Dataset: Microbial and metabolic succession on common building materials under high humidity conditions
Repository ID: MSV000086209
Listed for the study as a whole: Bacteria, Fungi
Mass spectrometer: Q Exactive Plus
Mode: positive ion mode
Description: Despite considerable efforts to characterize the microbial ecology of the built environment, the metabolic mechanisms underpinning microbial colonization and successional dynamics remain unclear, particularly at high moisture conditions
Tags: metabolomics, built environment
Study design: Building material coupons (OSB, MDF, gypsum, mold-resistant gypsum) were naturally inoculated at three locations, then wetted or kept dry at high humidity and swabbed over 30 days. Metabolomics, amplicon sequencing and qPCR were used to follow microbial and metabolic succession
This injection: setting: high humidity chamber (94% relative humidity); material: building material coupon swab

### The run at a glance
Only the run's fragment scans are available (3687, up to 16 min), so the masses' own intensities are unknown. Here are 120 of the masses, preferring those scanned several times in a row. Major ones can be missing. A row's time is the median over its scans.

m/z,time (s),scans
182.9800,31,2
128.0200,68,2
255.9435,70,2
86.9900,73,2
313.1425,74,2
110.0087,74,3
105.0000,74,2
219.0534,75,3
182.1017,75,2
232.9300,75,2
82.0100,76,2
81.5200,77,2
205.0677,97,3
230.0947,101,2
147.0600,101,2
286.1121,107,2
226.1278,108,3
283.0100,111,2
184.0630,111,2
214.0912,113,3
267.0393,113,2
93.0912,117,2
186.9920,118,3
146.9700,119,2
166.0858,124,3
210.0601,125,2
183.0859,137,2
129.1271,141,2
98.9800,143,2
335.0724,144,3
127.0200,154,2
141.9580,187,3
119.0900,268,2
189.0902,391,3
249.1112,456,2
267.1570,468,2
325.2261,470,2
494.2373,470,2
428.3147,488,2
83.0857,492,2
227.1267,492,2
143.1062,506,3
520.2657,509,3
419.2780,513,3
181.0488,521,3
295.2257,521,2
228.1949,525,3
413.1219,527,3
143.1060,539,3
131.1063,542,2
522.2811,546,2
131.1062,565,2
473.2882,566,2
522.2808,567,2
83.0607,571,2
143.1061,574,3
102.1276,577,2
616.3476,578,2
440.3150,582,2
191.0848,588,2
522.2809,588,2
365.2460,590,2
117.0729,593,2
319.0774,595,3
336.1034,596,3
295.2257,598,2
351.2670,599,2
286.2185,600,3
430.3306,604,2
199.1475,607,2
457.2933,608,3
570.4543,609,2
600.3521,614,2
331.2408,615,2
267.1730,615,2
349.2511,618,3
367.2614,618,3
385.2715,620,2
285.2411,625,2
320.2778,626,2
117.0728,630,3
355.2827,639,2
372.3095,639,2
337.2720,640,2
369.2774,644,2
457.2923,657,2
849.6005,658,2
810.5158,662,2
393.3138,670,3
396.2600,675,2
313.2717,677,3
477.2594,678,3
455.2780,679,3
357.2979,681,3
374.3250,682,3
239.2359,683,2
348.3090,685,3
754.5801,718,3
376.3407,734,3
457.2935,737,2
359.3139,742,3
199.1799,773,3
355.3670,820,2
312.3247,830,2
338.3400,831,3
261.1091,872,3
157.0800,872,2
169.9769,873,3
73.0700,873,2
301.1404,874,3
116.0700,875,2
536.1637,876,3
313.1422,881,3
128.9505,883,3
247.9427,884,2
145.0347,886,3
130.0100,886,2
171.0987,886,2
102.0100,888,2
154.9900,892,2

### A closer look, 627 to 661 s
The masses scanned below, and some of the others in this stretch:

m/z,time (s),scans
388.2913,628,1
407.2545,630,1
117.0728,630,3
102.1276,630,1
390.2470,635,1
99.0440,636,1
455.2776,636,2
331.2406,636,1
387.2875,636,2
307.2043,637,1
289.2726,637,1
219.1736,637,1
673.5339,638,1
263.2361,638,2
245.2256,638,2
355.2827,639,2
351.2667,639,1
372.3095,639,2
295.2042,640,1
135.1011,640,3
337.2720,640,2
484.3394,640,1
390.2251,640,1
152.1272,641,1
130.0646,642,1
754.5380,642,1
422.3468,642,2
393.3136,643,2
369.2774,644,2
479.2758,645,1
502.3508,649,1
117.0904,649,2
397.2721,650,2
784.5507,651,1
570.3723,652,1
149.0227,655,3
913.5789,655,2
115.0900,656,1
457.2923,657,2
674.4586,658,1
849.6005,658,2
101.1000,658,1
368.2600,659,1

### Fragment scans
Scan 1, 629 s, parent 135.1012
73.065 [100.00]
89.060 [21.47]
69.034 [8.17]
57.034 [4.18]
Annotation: Fragment formulas: 89.060 C4H9O2+, 73.065 C4H9O+, 69.034 C4H5O+, 57.034 C3H5O+. [M+H]+ of C6H14O3, probably 2-(2-Ethoxyethoxy)ethanol, CCOCCOCCO. (p = 0.80).
Ranked candidates for C6H14O3 [M+H]+:
  2-(2-Ethoxyethoxy)ethanol, CCOCCOCCO (0.80)
  none of these (0.20)

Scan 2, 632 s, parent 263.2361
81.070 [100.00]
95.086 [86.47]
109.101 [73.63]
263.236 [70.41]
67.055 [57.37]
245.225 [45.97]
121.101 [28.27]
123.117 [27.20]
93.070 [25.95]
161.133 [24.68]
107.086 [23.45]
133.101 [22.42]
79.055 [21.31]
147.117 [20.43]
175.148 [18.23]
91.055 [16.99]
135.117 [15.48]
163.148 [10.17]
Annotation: Assigned product ions: 109.101 C8H13+, 95.086 C7H11+, 81.070 C6H9+. Composition C18H31O+; not identified further. (p = 1.00) Class: Fatty Acyls.

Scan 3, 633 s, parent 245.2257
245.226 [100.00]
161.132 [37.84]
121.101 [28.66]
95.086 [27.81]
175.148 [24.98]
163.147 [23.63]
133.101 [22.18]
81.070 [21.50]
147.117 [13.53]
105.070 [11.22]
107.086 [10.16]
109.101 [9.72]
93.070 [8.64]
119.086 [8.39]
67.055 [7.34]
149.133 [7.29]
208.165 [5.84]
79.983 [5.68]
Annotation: Assigned product ions: 175.148 C13H19+, 163.147 C12H19+, 161.132 C12H17+, 133.101 C10H13+, 121.101 C9H13+, 95.086 C7H11+. Composition C18H29+; not identified further. (p = 1.00).
Ranked candidates for C18H30O [M+H-H2O]+:
  octadeca-7,9,12,15-tetraen-6-ol, CCC=CCC=CCC=CC=CC(O)CCCCC (0.44)
  octadeca-3,6,10,12-tetraen-9-ol, CCC=CCC=CCC(O)C=CC=CCCCCC (0.06)
  octadeca-4,6,9,12-tetraen-3-ol, CCCCCC=CCC=CCC=CC=CC(O)CC (0.04)
  none of these (0.46)

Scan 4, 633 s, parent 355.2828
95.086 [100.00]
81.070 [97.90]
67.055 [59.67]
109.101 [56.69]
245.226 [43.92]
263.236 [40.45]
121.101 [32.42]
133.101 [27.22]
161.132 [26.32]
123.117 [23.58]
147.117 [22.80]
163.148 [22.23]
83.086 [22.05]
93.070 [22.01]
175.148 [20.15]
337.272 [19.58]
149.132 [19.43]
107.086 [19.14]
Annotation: Assigned product ions: 263.236 C18H31O+, 245.226 C18H29+, 109.101 C8H13+, 95.086 C7H11+, 81.070 C6H9+, 67.055 C5H7+. C21H39O4+; most likely C21H38O4 as [M+H]+. No structure assigned. (p = 0.97)

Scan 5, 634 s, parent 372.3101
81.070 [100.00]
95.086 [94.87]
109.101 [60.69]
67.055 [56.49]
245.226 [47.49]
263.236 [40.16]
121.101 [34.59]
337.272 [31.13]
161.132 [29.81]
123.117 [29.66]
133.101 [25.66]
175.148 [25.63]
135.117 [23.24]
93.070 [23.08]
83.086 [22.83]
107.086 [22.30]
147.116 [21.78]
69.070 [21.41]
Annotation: Comes out with scan 4, and the two masses fit one molecule, C21H38O4, as [M+H]+ there and [M+NH4]+ here. Assigned ions: 263.236 C18H31O+, 245.226 C18H29+, 121.101 C9H13+, 109.101 C8H13+, 95.086 C7H11+, 81.070 C6H9+. C21H38O4, seen as [M+NH4]+: MG 18:2. (monoacylglycerol)

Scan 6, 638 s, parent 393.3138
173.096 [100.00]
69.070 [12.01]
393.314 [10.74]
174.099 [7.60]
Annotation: Fragment formulas: 173.096 C12H13O+, 69.070 C5H9+. C28H41O+; most likely C28H40O as [M+H]+. No structure assigned. (p = 0.90) Class: Steroids and steroid derivatives.

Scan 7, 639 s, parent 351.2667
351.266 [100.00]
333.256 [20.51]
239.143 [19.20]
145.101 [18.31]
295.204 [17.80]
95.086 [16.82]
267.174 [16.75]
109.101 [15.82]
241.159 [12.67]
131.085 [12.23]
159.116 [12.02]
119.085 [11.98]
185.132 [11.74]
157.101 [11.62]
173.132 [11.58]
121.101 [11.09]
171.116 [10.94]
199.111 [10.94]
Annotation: Composition C25H35O+; not identified further. (p = 1.00) Class: Prenol lipids.

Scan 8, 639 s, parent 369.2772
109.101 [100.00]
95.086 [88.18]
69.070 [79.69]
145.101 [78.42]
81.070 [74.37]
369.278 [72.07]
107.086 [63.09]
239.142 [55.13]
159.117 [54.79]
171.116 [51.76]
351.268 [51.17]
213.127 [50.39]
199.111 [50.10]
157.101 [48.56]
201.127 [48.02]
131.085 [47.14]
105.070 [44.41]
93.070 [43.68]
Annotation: Fragment formulas: 145.101 C11H13+, 109.101 C8H13+, 107.086 C8H11+, 95.086 C7H11+, 81.070 C6H9+, 69.070 C5H9+. Composition C25H37O2+; not identified further. (p = 1.00)

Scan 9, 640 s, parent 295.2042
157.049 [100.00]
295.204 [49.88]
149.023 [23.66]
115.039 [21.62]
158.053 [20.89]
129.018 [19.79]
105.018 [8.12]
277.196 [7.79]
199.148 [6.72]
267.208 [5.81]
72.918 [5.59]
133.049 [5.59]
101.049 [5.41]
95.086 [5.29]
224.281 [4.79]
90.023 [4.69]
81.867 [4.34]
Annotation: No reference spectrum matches. No confident formula. By mass alone: 95.086 C7H11+.

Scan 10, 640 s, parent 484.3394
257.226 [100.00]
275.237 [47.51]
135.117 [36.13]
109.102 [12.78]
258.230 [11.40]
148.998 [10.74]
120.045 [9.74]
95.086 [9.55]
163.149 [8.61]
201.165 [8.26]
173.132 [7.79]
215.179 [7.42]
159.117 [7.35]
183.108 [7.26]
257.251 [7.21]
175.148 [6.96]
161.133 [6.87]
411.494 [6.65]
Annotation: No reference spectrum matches. No confident formula. By mass alone: 173.132 C13H17+, 163.149 C12H19+, 135.117 C10H15+, 109.102 C8H13+, 95.086 C7H11+.

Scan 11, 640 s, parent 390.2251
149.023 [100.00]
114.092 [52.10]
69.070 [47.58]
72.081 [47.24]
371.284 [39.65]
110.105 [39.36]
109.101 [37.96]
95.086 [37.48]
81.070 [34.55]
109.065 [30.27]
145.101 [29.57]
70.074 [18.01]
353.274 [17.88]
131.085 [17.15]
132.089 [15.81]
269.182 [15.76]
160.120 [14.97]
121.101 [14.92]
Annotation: Assigned product ions: 149.023 C8H5O3+, 114.092 C6H12NO+, 72.081 C4H10N+, 69.070 C5H9+. Best ion formula, uncertain: C22H32NO5+. (p = 0.55)

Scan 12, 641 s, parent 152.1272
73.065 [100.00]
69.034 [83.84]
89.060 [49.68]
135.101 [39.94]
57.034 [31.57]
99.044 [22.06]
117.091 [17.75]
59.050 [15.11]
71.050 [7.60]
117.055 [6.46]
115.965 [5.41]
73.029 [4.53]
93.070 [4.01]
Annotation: Fragments: 135.101 C6H15O3+, 89.060 C4H9O2+, 73.065 C4H9O+, 69.034 C4H5O+. [M+NH4]+ of C6H14O3, probably 2-(2-Ethoxyethoxy)ethanol, CCOCCOCCO. (p = 0.77). Class: Organooxygen compounds.
Ranked candidates for C6H14O3 [M+NH4]+:
  2-(2-Ethoxyethoxy)ethanol, CCOCCOCCO (0.77)
  none of these (0.23)

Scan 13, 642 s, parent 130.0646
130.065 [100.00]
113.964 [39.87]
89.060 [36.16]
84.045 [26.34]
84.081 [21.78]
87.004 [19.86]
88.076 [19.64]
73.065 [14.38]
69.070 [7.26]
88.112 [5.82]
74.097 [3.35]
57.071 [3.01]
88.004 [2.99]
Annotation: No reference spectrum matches. No confident formula. By mass alone: 89.060 C4H9O2+, 73.065 C4H9O+, 69.070 C5H9+, 57.071 C4H9+. Often a marker: 89.060 (polyethylene glycol unit); isomers are possible.

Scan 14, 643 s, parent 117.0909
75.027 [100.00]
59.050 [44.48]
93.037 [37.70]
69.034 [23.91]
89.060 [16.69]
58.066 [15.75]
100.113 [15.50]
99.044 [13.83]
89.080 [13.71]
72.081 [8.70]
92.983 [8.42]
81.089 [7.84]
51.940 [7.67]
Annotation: Composition C6H13O2+; not identified further. A better scan would help confirm this. Some main peaks are unassigned, so the spectrum may be mixed.

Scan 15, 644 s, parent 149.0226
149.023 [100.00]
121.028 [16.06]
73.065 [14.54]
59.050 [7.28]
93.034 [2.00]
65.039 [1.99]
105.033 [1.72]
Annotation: Peaks explained: 121.028 C7H5O2+, 93.034 C6H5O+. Composition C8H5O3+; not identified further.

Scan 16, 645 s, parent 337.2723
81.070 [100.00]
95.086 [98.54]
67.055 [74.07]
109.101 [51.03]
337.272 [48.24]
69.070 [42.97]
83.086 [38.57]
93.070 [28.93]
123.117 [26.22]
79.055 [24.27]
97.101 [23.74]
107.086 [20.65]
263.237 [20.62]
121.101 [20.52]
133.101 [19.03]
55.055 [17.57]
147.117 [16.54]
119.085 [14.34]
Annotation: Elutes with scan 5, and the two masses fit one molecule, C21H38O4, as [M+NH4]+ there and [M+H-H2O]+ here. Assigned ions: 109.101 C8H13+, 95.086 C7H11+, 81.070 C6H9+, 67.055 C5H7+. Tentatively the lipid MG 18:2 (C21H38O4, [M+H-H2O]+). (p = 0.63)

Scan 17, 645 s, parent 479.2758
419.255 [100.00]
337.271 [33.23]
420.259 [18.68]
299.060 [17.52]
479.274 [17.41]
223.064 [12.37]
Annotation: C28H40NaO5+; most likely C28H40O5 as [M+Na]+. No structure assigned. (p = 0.88).
Ranked candidates for C28H40O5 [M+Na]+:
  CC(=O)OC1CC2C(C)(C)C(=O)C=CC2(C)C2CCC3(C)C(=CCC3C(CO)CC=O)C12C (0.19)
  Aszonapyrone A, C=C1CCC2C(C)(CCC3C(C)(C)C(OC(C)=O)CCC32C)C1Cc1c(O)cc(C)oc1=O (0.07)
  Sartorypyrone A, C=C1CCC(OC(C)=O)C(C)(C)C1CCC(C)=CCCC(C)=CCc1c(O)cc(C)oc1=O (0.06)
  none of these (0.68)

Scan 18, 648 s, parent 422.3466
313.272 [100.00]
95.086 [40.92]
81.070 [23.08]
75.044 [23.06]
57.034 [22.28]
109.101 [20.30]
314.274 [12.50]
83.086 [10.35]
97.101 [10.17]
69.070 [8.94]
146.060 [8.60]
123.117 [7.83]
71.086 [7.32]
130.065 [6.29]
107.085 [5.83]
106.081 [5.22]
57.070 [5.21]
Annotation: Fragment formulas: 313.272 C19H37O3+, 95.086 C7H11+, 81.070 C6H9+. [M+NH4]+ of C22H44O6; a weak lead is [3-(2,3-dihydroxypropoxy)-2-hydroxypropyl] hexadecanoate, CCCCCCCCCCCCCCCC(=O)OCC(O)COCC(O)CO or something close to it. (p = 0.52). Class: Glycerolipids.
Ranked candidates for C22H44O6 [M+NH4]+:
  [3-(2,3-dihydroxypropoxy)-2-hydroxypropyl] hexadecanoate, CCCCCCCCCCCCCCCC(=O)OCC(O)COCC(O)CO (0.42)
  CC(C)CCCCCCCCCCCCC(=O)OCC(O)COCC(O)CO (0.05)
  CCCCCCCCCCCCCCCC(=O)OC(CO)COCC(O)CO (in silico) (0.05)
  [2-(2,3-dihydroxypropoxy)-3-hydroxypropyl] hexadecanoate, CCCCCCCCCCCCCCCC(=O)OCC(CO)OCC(O)CO (0.04)
  none of these (0.44)

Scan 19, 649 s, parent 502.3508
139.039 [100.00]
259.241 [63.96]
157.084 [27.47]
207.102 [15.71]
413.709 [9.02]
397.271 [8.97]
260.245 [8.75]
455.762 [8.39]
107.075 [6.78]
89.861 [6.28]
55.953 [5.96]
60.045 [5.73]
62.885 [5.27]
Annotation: Best ion formula, uncertain: C30H48NO5+. (p = 0.74)

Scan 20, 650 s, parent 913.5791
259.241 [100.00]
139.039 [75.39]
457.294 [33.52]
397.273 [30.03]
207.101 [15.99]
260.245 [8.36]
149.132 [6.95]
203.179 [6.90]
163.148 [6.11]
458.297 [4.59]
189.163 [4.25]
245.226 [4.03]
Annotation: C56H81O10+; most likely C28H40O5 as [2M+H]+. No structure assigned. Another ion of the same compound would help confirm this. (p = 0.72)

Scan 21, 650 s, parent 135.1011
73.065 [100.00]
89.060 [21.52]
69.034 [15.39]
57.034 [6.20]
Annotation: Assigned product ions: 89.060 C4H9O2+, 73.065 C4H9O+, 69.034 C4H5O+, 57.034 C3H5O+. [M+H]+ of C6H14O3, probably 2-(2-Ethoxyethoxy)ethanol, CCOCCOCCO. (p = 0.77).
Ranked candidates for C6H14O3 [M+H]+:
  2-(2-Ethoxyethoxy)ethanol, CCOCCOCCO (0.77)
  none of these (0.23)

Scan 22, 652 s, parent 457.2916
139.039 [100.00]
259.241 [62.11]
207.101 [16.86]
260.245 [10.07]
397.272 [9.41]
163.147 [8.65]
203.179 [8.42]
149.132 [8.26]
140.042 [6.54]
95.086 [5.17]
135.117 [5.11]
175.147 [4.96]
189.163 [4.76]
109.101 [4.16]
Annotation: Comes out with scan 20, and the two masses fit one molecule, C28H40O5, as [2M+H]+ there and [M+H]+ here. The ion is then C28H41O5+.

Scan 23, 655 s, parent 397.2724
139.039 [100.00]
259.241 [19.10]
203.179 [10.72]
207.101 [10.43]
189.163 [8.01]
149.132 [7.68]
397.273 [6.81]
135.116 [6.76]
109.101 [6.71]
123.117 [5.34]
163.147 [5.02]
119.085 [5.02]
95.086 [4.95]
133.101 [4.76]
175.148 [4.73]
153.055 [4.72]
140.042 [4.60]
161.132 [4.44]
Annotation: Peaks explained: 259.241 C19H31+, 203.179 C15H23+, 139.039 C7H7O3+. Composition C26H37O3+; not identified further. (p = 1.00)

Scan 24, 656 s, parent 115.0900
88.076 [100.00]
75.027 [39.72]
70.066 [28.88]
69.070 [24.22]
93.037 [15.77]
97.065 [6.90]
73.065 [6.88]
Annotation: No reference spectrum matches. No confident formula.

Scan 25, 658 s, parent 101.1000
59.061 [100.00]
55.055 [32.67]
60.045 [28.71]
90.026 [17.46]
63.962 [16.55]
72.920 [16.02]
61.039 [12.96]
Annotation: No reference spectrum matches. No confident formula.

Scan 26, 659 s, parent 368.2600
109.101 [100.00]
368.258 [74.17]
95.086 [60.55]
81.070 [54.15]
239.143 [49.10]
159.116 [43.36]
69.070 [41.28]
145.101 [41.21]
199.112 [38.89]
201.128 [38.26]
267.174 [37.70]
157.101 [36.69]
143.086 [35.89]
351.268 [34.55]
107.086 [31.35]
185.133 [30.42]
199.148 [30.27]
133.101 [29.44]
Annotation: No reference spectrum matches. Tentative formulas, best first: C21H38NO2S+, score 0.25. By mass alone: 159.116 C12H15+, 109.101 C8H13+, 95.086 C7H11+, 81.070 C6H9+, 69.070 C5H9+.

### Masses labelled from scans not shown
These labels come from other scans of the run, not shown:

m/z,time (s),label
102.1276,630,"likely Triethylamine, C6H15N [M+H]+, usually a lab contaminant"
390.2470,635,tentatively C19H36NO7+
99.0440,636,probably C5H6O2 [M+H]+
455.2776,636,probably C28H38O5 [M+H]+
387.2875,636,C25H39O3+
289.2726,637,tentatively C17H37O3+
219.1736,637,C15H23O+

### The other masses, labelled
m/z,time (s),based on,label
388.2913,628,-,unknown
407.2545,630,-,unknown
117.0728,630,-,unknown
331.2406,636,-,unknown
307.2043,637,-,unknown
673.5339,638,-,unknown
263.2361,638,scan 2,C18H31O+
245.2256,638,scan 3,C18H29+
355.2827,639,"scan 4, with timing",probably [M+H]+ of the molecule that gives 372.3095 (putatively MG 18:2)
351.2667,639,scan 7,C25H35O+
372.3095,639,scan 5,"putatively MG 18:2, C21H38O4 [M+NH4]+"
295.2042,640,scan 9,unknown
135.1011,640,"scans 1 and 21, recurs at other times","likely 2-(2-Ethoxyethoxy)ethanol, C6H14O3 [M+H]+, usually a lab contaminant (perhaps background, or a peak's tail)"
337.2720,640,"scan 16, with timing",probably [M+H-H2O]+ of the molecule that gives 372.3095 (putatively MG 18:2)
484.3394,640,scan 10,unknown
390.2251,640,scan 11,tentatively C22H32NO5+
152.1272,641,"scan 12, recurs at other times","likely 2-(2-Ethoxyethoxy)ethanol, C6H14O3 [M+NH4]+, usually a lab contaminant (perhaps background, or a peak's tail)"
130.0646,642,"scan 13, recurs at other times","unknown (perhaps background, or a peak's tail)"
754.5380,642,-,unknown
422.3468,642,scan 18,"tentatively [3-(2,3-dihydroxypropoxy)-2-hydroxypropyl] hexadecanoate or an isomer, C22H44O6 [M+NH4]+, usually a lab contaminant"
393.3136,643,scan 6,probably C28H40O [M+H]+
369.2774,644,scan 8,C25H37O2+
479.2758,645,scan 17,probably C28H40O5 [M+Na]+
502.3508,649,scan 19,tentatively C30H48NO5+
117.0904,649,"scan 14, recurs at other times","probably C6H13O2+ (the spectrum may be mixed) (perhaps background, or a peak's tail)"
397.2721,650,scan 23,C26H37O3+
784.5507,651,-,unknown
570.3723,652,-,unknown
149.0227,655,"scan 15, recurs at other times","probably C8H5O3+ (perhaps background, or a peak's tail)"
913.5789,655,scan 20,probably C28H40O5 [2M+H]+
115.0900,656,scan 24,unknown
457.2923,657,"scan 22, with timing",probably [M+H]+ of the molecule that gives 913.5789 (C28H40O5)
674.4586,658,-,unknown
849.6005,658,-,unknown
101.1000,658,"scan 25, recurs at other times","unknown (perhaps background, or a peak's tail)"
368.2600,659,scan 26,unknown

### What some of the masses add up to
- At 639 s, 3 masses probably come from one molecule, putatively MG 18:2 (C21H38O4): 372.3095 [M+NH4]+, 355.2827 [M+H]+ and 337.2720 [M+H-H2O]+.
- At 655 s, 2 masses probably come from one molecule, C28H40O5: 913.5789 [2M+H]+ and 457.2923 [M+H]+.